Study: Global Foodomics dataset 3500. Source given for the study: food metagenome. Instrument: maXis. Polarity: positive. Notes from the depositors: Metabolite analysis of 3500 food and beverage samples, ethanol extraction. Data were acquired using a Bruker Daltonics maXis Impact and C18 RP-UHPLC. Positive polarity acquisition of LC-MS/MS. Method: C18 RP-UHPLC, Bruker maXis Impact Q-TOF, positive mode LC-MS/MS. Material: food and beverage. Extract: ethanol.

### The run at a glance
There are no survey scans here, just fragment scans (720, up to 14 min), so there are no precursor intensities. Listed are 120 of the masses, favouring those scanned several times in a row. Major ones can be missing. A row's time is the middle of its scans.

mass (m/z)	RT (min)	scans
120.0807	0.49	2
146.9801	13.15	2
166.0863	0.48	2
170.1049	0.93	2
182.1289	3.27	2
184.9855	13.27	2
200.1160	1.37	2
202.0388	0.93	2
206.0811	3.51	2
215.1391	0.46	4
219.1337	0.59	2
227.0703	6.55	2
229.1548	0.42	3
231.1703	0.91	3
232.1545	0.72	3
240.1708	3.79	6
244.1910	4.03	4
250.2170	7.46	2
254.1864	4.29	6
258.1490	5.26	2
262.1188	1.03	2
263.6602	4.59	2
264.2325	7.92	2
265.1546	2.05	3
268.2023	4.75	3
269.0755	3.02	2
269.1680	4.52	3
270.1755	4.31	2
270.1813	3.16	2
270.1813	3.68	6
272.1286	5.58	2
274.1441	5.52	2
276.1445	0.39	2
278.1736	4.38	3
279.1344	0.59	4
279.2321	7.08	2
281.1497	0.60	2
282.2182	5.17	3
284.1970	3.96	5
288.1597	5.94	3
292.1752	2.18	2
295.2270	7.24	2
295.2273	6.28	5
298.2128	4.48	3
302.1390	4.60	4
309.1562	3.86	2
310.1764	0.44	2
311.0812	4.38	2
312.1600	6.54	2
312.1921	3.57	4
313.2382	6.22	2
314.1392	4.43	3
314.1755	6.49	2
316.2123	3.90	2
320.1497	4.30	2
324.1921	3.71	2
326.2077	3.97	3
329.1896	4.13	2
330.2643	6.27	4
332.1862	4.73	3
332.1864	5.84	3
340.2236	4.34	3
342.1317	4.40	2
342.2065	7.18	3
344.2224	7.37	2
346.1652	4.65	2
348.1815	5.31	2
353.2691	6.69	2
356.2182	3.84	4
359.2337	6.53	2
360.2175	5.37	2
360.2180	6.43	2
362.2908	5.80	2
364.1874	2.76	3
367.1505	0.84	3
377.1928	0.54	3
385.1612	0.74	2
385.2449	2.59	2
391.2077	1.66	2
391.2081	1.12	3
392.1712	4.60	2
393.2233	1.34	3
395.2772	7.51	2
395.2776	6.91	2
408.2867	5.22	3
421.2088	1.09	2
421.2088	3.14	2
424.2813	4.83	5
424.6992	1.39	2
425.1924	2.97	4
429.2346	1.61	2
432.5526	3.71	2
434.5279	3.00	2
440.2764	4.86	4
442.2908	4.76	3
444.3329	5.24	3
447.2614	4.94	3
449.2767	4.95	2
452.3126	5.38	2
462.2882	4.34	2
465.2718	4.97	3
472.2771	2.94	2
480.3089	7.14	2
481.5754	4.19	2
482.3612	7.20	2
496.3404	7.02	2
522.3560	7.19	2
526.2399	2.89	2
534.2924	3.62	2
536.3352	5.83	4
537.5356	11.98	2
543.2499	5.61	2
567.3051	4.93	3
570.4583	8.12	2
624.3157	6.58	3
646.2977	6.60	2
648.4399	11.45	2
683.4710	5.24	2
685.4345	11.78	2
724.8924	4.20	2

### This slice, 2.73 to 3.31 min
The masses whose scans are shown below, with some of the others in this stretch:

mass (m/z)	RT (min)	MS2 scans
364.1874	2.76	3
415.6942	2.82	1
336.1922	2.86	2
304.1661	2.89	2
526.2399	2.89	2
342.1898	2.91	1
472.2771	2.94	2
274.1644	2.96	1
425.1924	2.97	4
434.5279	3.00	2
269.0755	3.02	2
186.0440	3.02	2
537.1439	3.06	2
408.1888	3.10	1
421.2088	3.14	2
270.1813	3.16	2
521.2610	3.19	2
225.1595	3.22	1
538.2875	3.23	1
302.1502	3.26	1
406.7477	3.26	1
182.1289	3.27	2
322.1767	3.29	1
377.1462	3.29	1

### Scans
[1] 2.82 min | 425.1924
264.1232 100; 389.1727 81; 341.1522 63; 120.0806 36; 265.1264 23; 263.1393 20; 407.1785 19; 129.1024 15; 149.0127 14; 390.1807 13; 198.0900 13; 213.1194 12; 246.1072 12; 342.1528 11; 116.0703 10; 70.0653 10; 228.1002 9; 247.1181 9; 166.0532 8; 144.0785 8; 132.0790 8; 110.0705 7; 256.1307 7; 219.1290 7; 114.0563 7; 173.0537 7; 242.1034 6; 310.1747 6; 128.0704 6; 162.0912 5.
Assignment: Likely formula C20H28N2O8 ([M+H]+, ion C20H29N2O8+).

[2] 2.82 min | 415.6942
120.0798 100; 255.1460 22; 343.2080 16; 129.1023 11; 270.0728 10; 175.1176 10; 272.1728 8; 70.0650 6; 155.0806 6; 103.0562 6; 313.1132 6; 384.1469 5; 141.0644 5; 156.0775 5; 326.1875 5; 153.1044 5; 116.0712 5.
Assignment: Small ions: 129.1023 C6H13N2O+, 70.0650 C4H8N+.

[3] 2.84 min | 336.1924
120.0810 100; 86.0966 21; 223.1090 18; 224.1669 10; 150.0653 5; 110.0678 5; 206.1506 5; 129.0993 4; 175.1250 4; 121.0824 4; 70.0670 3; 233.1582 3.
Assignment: Ion formula probably C17H26N3O4+. The call may need more than this one scan.
Structure candidates for C17H25N3O4 [M+H]+, most likely first:
  Val-Ala-Phe, CC(NC(=O)C(N)C(C)C)C(=O)NC(Cc1ccccc1)C(=O)O: 0.16
  Ala-Val-Phe, CC(N)C(=O)NC(C(=O)NC(Cc1ccccc1)C(=O)O)C(C)C: 0.05
  not listed: 0.79
Annotated peaks:
  m/z 86.0966 C5H12N+
  m/z 120.0810 C8H10N+
  m/z 150.0653 C7H8N3O+
  m/z 206.1506 C8H20N3O3+

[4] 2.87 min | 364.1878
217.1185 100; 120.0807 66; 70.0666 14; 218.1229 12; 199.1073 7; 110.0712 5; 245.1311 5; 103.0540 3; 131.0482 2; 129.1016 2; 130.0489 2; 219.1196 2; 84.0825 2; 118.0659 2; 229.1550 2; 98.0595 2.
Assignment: Likely formula C18H25N3O5 ([M+H]+, ion C18H26N3O5+).
Structure candidates for C18H25N3O5 [M+H]+, most likely first:
  Phe-Pro-Thr, CC(O)C(NC(=O)C1CCCN1C(=O)C(N)Cc1ccccc1)C(=O)O: 0.49
  Phe-Thr-Pro, CC(O)C(NC(=O)C(N)Cc1ccccc1)C(=O)N1CCCC1C(=O)O: 0.03
  not listed: 0.48
Annotated peaks:
  m/z 110.0712 C5H8N3+
  m/z 120.0807 C8H10N+
  m/z 199.1073 C9H15N2O3+
  m/z 217.1185 C9H17N2O4+

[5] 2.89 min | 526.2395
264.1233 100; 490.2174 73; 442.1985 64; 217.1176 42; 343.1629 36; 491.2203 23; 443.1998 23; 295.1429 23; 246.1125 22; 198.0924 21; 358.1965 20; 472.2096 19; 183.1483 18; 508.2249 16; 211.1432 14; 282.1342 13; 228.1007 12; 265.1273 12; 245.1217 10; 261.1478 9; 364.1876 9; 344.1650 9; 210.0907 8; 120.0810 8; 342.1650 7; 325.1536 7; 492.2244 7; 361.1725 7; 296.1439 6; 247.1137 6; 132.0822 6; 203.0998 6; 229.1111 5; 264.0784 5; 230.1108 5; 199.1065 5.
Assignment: Likely formula C24H35N3O10 ([M+H]+, ion C24H36N3O10+). Likely class: Carboxylic acids and derivatives.
Structure candidates for C24H35N3O10 [M+H]+, most likely first:
  CC(O)C(NC(=O)C1CCCN1C(=O)C(Cc1ccccc1)NCC(=O)C(O)C(O)C(O)CO)C(=O)O (in silico): 0.16
  not listed: 0.84
Annotated peaks:
  m/z 120.0810 C8H10N+
  m/z 183.1483 C10H19N2O+
  m/z 210.0907 C14H12NO+
  m/z 211.1432 C11H19N2O2+
  m/z 217.1176 C9H17N2O4+
  m/z 246.1125 C14H16NO3+
  m/z 261.1478 C16H21O3+
  m/z 264.1233 C14H18NO4+
  m/z 282.1342 C14H20NO5+
  m/z 342.1650 C15H24N3O6+
  m/z 343.1629 C16H25NO7+•
  m/z 358.1965 C16H28N3O6+
  m/z 442.1985 C23H28N3O6+
  m/z 490.2174 C24H32N3O8+ (loss of 2 H2O)

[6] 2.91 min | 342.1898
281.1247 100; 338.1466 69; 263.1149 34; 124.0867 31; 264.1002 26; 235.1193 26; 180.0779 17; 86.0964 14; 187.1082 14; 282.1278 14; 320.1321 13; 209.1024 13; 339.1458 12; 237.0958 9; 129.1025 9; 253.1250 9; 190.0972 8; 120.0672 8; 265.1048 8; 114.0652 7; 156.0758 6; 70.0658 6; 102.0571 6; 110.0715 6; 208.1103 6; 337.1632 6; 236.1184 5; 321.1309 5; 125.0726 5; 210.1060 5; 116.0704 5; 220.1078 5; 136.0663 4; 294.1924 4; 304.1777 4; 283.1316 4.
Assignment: Small ions: 129.1025 C6H13N2O+, 124.0867 C6H10N3+, 110.0715 C5H8N3+, 86.0964 C5H12N+.

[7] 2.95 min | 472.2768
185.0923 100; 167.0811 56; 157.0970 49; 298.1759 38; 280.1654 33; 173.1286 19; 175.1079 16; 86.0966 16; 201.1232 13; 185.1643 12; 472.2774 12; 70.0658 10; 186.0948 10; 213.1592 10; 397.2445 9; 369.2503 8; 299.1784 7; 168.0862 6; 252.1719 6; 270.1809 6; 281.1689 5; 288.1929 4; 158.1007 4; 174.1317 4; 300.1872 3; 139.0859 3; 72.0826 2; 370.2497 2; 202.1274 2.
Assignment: Likely formula C21H37N5O7 ([M+H]+, ion C21H38N5O7+).
Annotated peaks:
  m/z 70.0658 C4H8N+
  m/z 86.0966 C5H12N+
  m/z 157.0970 C7H13N2O2+
  m/z 167.0811 C8H11N2O2+
  m/z 173.1286 C8H17N2O2+
  m/z 175.1079 C7H15N2O3+
  m/z 185.0923 C8H13N2O3+
  m/z 185.1643 C10H21N2O+
  m/z 201.1232 C9H17N2O3+
  m/z 213.1592 C11H21N2O2+
  m/z 270.1809 C13H24N3O3+
  m/z 280.1654 C14H22N3O3+
  m/z 298.1759 C14H24N3O4+
  m/z 369.2503 C18H33N4O4+
  m/z 397.2445 C19H33N4O5+ (loss of C2H5NO2)
  m/z 472.2774 precursor

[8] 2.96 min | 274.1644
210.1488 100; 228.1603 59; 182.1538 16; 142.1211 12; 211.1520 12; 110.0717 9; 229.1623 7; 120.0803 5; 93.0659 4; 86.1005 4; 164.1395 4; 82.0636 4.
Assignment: Likely formula C13H23NO5 ([M+H]+, ion C13H24NO5+).
Annotated peaks:
  m/z 120.0803 C8H10N+
  m/z 182.1538 C11H20NO+ (loss of C2H4O4)
  m/z 210.1488 C12H20NO2+ (loss of CH2O2 + H2O)

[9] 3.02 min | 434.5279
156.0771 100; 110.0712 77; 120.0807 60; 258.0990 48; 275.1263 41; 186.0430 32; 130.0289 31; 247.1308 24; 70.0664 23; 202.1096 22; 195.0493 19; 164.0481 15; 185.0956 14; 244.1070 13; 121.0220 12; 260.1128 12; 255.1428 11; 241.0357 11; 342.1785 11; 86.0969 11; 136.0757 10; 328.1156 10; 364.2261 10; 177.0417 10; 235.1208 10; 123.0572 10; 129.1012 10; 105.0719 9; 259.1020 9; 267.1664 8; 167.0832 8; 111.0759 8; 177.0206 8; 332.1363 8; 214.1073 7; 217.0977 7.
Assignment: Small ions: 136.0757 C8H10NO+, 120.0807 C8H10N+, 110.0712 C5H8N3+, 86.0969 C5H12N+. Commonly read as 120.0807 (phenylalanine immonium), 110.0712 (histidine immonium), though other structures fit.

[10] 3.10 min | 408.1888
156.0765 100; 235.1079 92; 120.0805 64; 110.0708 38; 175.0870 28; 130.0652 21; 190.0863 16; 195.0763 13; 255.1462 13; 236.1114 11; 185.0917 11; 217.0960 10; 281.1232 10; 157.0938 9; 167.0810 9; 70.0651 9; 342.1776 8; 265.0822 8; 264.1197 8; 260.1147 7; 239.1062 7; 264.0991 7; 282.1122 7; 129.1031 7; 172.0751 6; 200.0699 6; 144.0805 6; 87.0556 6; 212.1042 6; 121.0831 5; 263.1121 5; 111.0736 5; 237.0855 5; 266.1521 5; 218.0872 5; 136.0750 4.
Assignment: Ion formula probably C18H26N5O6+.
Structure candidates for C18H25N5O6 [M+H]+, most likely first:
  Asn-Phe-Gln, NC(=O)CCC(NC(=O)C(Cc1ccccc1)NC(=O)C(N)CC(N)=O)C(=O)O: 0.11
  not listed: 0.89
Annotated peaks:
  m/z 70.0651 C4H8N+
  m/z 87.0556 C3H7N2O+
  m/z 110.0708 C5H8N3+
  m/z 120.0805 C8H10N+
  m/z 129.1031 C6H13N2O+
  m/z 130.0652 C9H8N+
  m/z 136.0750 C8H10NO+
  m/z 144.0805 C10H10N+
  m/z 156.0765 C6H10N3O2+
  m/z 167.0810 C8H11N2O2+
  m/z 172.0751 C11H10NO+
  m/z 175.0870 C10H11N2O+
  m/z 185.0917 C8H13N2O3+
  m/z 190.0863 C11H12NO2+
  m/z 195.0763 C9H11N2O3+
  m/z 200.0699 C12H10NO2+
  m/z 235.1079 C12H15N2O3+
  m/z 255.1462 C13H21NO4+•
  m/z 260.1147 C12H14N5O2+
  m/z 264.1197 C9H18N3O6+
  m/z 265.0822 C12H13N2O5+
  m/z 281.1232 C12H17N4O4+
  m/z 342.1776 C14H24N5O5+ (loss of C4H2O)

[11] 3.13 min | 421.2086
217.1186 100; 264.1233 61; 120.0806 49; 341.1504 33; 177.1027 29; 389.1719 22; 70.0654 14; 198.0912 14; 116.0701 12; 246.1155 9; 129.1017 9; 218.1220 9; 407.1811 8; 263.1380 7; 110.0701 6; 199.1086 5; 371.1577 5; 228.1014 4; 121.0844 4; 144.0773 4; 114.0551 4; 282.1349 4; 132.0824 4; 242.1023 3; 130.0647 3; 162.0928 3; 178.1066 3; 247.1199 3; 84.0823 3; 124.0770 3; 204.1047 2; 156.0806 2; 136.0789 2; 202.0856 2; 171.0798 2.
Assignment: Likely formula C20H28N4O6 ([M+H]+, ion C20H29N4O6+).
Structure candidates for C20H28N4O6 [M+H]+, most likely first:
  CC(O)C(NC(=O)C1CCCN1C(=O)C(Cc1ccccc1)NC(=O)CN)C(=O)O (in silico): 0.13
  CC(O)C(NC(=O)C(Cc1ccccc1)NC(=O)CN)C(=O)N1CCCC1C(=O)O (in silico): 0.04
  not listed: 0.83
Annotated peaks:
  m/z 70.0654 C4H8N+
  m/z 116.0701 C5H10NO2+
  m/z 120.0806 C8H10N+
  m/z 129.1017 C6H13N2O+
  m/z 177.1027 C10H13N2O+
  m/z 198.0912 C13H12NO+
  m/z 217.1186 C9H17N2O4+
  m/z 228.1014 C14H14NO2+
  m/z 263.1380 C14H19N2O3+
  m/z 264.1233 C14H18NO4+
  m/z 341.1504 C19H21N2O4+

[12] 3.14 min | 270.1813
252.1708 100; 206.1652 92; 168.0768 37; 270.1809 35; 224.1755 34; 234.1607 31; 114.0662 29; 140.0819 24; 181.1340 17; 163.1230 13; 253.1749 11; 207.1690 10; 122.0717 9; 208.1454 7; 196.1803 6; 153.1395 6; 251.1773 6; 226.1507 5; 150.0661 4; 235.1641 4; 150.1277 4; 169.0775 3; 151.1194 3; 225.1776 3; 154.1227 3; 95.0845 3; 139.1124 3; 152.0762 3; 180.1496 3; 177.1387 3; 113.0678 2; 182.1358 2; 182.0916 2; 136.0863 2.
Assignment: Likely formula C13H23N3O3 ([M+H]+, ion C13H24N3O3+).
Annotated peaks:
  m/z 114.0662 C4H8N3O+
  m/z 122.0717 C6H8N3+
  m/z 140.0819 C6H10N3O+
  m/z 153.1395 C9H17N2+
  m/z 163.1230 C10H15N2+
  m/z 168.0768 C7H10N3O2+
  m/z 181.1340 C10H17N2O+ (loss of C3H7NO2)
  m/z 196.1803 C11H22N3+ (loss of C2H2O3)
  m/z 206.1652 C12H20N3+ (loss of CH2O2 + H2O)
  m/z 224.1755 C12H22N3O+ (loss of CH2O2)
  m/z 234.1607 C13H20N3O+ (loss of 2 H2O)
  m/z 252.1708 C13H22N3O2+ (loss of H2O)
  m/z 270.1809 precursor

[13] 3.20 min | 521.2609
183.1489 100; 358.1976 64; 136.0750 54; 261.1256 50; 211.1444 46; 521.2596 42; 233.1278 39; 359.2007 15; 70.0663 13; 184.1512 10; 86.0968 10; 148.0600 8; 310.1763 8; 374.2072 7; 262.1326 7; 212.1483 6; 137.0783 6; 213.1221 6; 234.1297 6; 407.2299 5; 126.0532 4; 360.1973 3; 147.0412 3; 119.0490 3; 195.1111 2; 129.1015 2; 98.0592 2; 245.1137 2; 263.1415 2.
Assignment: Likely formula C25H36N4O8 ([M+H]+, ion C25H37N4O8+). Likely class: Polypeptides.
Structure candidates for C25H36N4O8 [M+H]+, most likely first:
  CC(C)CC(NC(=O)C1CCCN1C(=O)C(N)Cc1ccc(O)cc1)C(=O)NC(CCC(=O)O)C(=O)O (in silico): 0.11
  CCC(C)C(NC(=O)C1CCCN1C(=O)C(N)Cc1ccc(O)cc1)C(=O)NC(CCC(=O)O)C(=O)O (in silico): 0.08
  not listed: 0.81
Annotated peaks:
  m/z 86.0968 C5H12N+
  m/z 136.0750 C8H10NO+
  m/z 148.0600 C5H10NO4+
  m/z 183.1489 C10H19N2O+
  m/z 211.1444 C11H19N2O2+
  m/z 233.1278 C13H17N2O2+
  m/z 261.1256 C17H15N3+•
  m/z 310.1763 C15H24N3O4+
  m/z 358.1976 C16H28N3O6+
  m/z 374.2072 C20H28N3O4+
  m/z 521.2596 precursor

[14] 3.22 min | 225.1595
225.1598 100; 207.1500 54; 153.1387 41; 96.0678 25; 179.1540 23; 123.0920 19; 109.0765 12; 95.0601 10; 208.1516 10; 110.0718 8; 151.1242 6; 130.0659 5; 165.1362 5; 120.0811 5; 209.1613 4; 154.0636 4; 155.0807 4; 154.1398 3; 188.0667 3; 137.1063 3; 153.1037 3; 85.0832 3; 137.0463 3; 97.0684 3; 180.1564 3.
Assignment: Likely formula C12H20N2O2 ([M+H]+, ion C12H21N2O2+). Likely class: Fatty Acyls.
Structure candidates for C12H20N2O2 [M+H]+, most likely first:
  8-(1-methylimidazol-2-yl)octanoic acid, Cn1ccnc1CCCCCCCC(=O)O: 0.50
  not listed: 0.50
Annotated peaks:
  m/z 95.0601 C5H7N2+
  m/z 109.0765 C6H9N2+
  m/z 120.0811 C8H10N+
  m/z 123.0920 C7H11N2+
  m/z 130.0659 C9H8N+
  m/z 137.1063 C8H13N2+ (loss of C4H8O2)
  m/z 153.1387 C9H17N2+ (loss of C3H4O2)
  m/z 155.0807 C7H11N2O2+ (loss of C5H10)
  m/z 179.1540 C11H19N2+ (loss of CH2O2)
  m/z 207.1500 C12H19N2O+ (loss of H2O)
  m/z 225.1598 precursor

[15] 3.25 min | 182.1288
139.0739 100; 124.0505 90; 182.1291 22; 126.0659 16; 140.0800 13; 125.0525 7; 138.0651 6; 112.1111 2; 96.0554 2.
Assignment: Likely formula C9H15N3O ([M+H]+, ion C9H16N3O+).
Annotated peaks:
  m/z 124.0505 C5H6N3O+ (loss of C4H10)
  m/z 126.0659 C5H8N3O+ (loss of C4H8)
  m/z 139.0739 C6H9N3O+•
  m/z 182.1291 precursor

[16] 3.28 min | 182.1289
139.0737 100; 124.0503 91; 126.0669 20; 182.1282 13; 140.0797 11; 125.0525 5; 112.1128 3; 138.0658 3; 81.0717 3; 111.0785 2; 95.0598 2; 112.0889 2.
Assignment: Likely formula C9H15N3O ([M+H]+, ion C9H16N3O+).
Annotated peaks:
  m/z 124.0503 C5H6N3O+ (loss of C4H10)
  m/z 126.0669 C5H8N3O+ (loss of C4H8)
  m/z 139.0737 C6H9N3O+•
  m/z 182.1282 precursor

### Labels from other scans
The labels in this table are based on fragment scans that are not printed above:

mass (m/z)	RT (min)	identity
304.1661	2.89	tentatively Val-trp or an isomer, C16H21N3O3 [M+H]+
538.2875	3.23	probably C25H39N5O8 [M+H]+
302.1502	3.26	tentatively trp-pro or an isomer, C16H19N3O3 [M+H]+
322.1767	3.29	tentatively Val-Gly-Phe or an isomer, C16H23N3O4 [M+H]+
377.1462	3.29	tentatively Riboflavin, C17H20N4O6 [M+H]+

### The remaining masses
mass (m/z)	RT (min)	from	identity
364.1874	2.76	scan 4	probably C18H25N3O5 [M+H]+
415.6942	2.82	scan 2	unknown
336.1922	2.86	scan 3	tentatively C17H26N3O4+
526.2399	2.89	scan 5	probably C24H35N3O10 [M+H]+
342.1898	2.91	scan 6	unknown
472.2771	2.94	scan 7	probably C21H37N5O7 [M+H]+
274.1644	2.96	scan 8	probably C13H23NO5 [M+H]+
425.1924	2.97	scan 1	probably C20H28N2O8 [M+H]+
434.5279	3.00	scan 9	unknown
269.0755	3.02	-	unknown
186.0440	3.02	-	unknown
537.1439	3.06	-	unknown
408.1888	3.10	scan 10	tentatively C18H26N5O6+
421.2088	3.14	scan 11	probably C20H28N4O6 [M+H]+
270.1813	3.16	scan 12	probably C13H23N3O3 [M+H]+
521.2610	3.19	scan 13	probably C25H36N4O8 [M+H]+
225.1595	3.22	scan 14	probably C12H20N2O2 [M+H]+
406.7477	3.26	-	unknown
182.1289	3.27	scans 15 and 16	probably C9H15N3O [M+H]+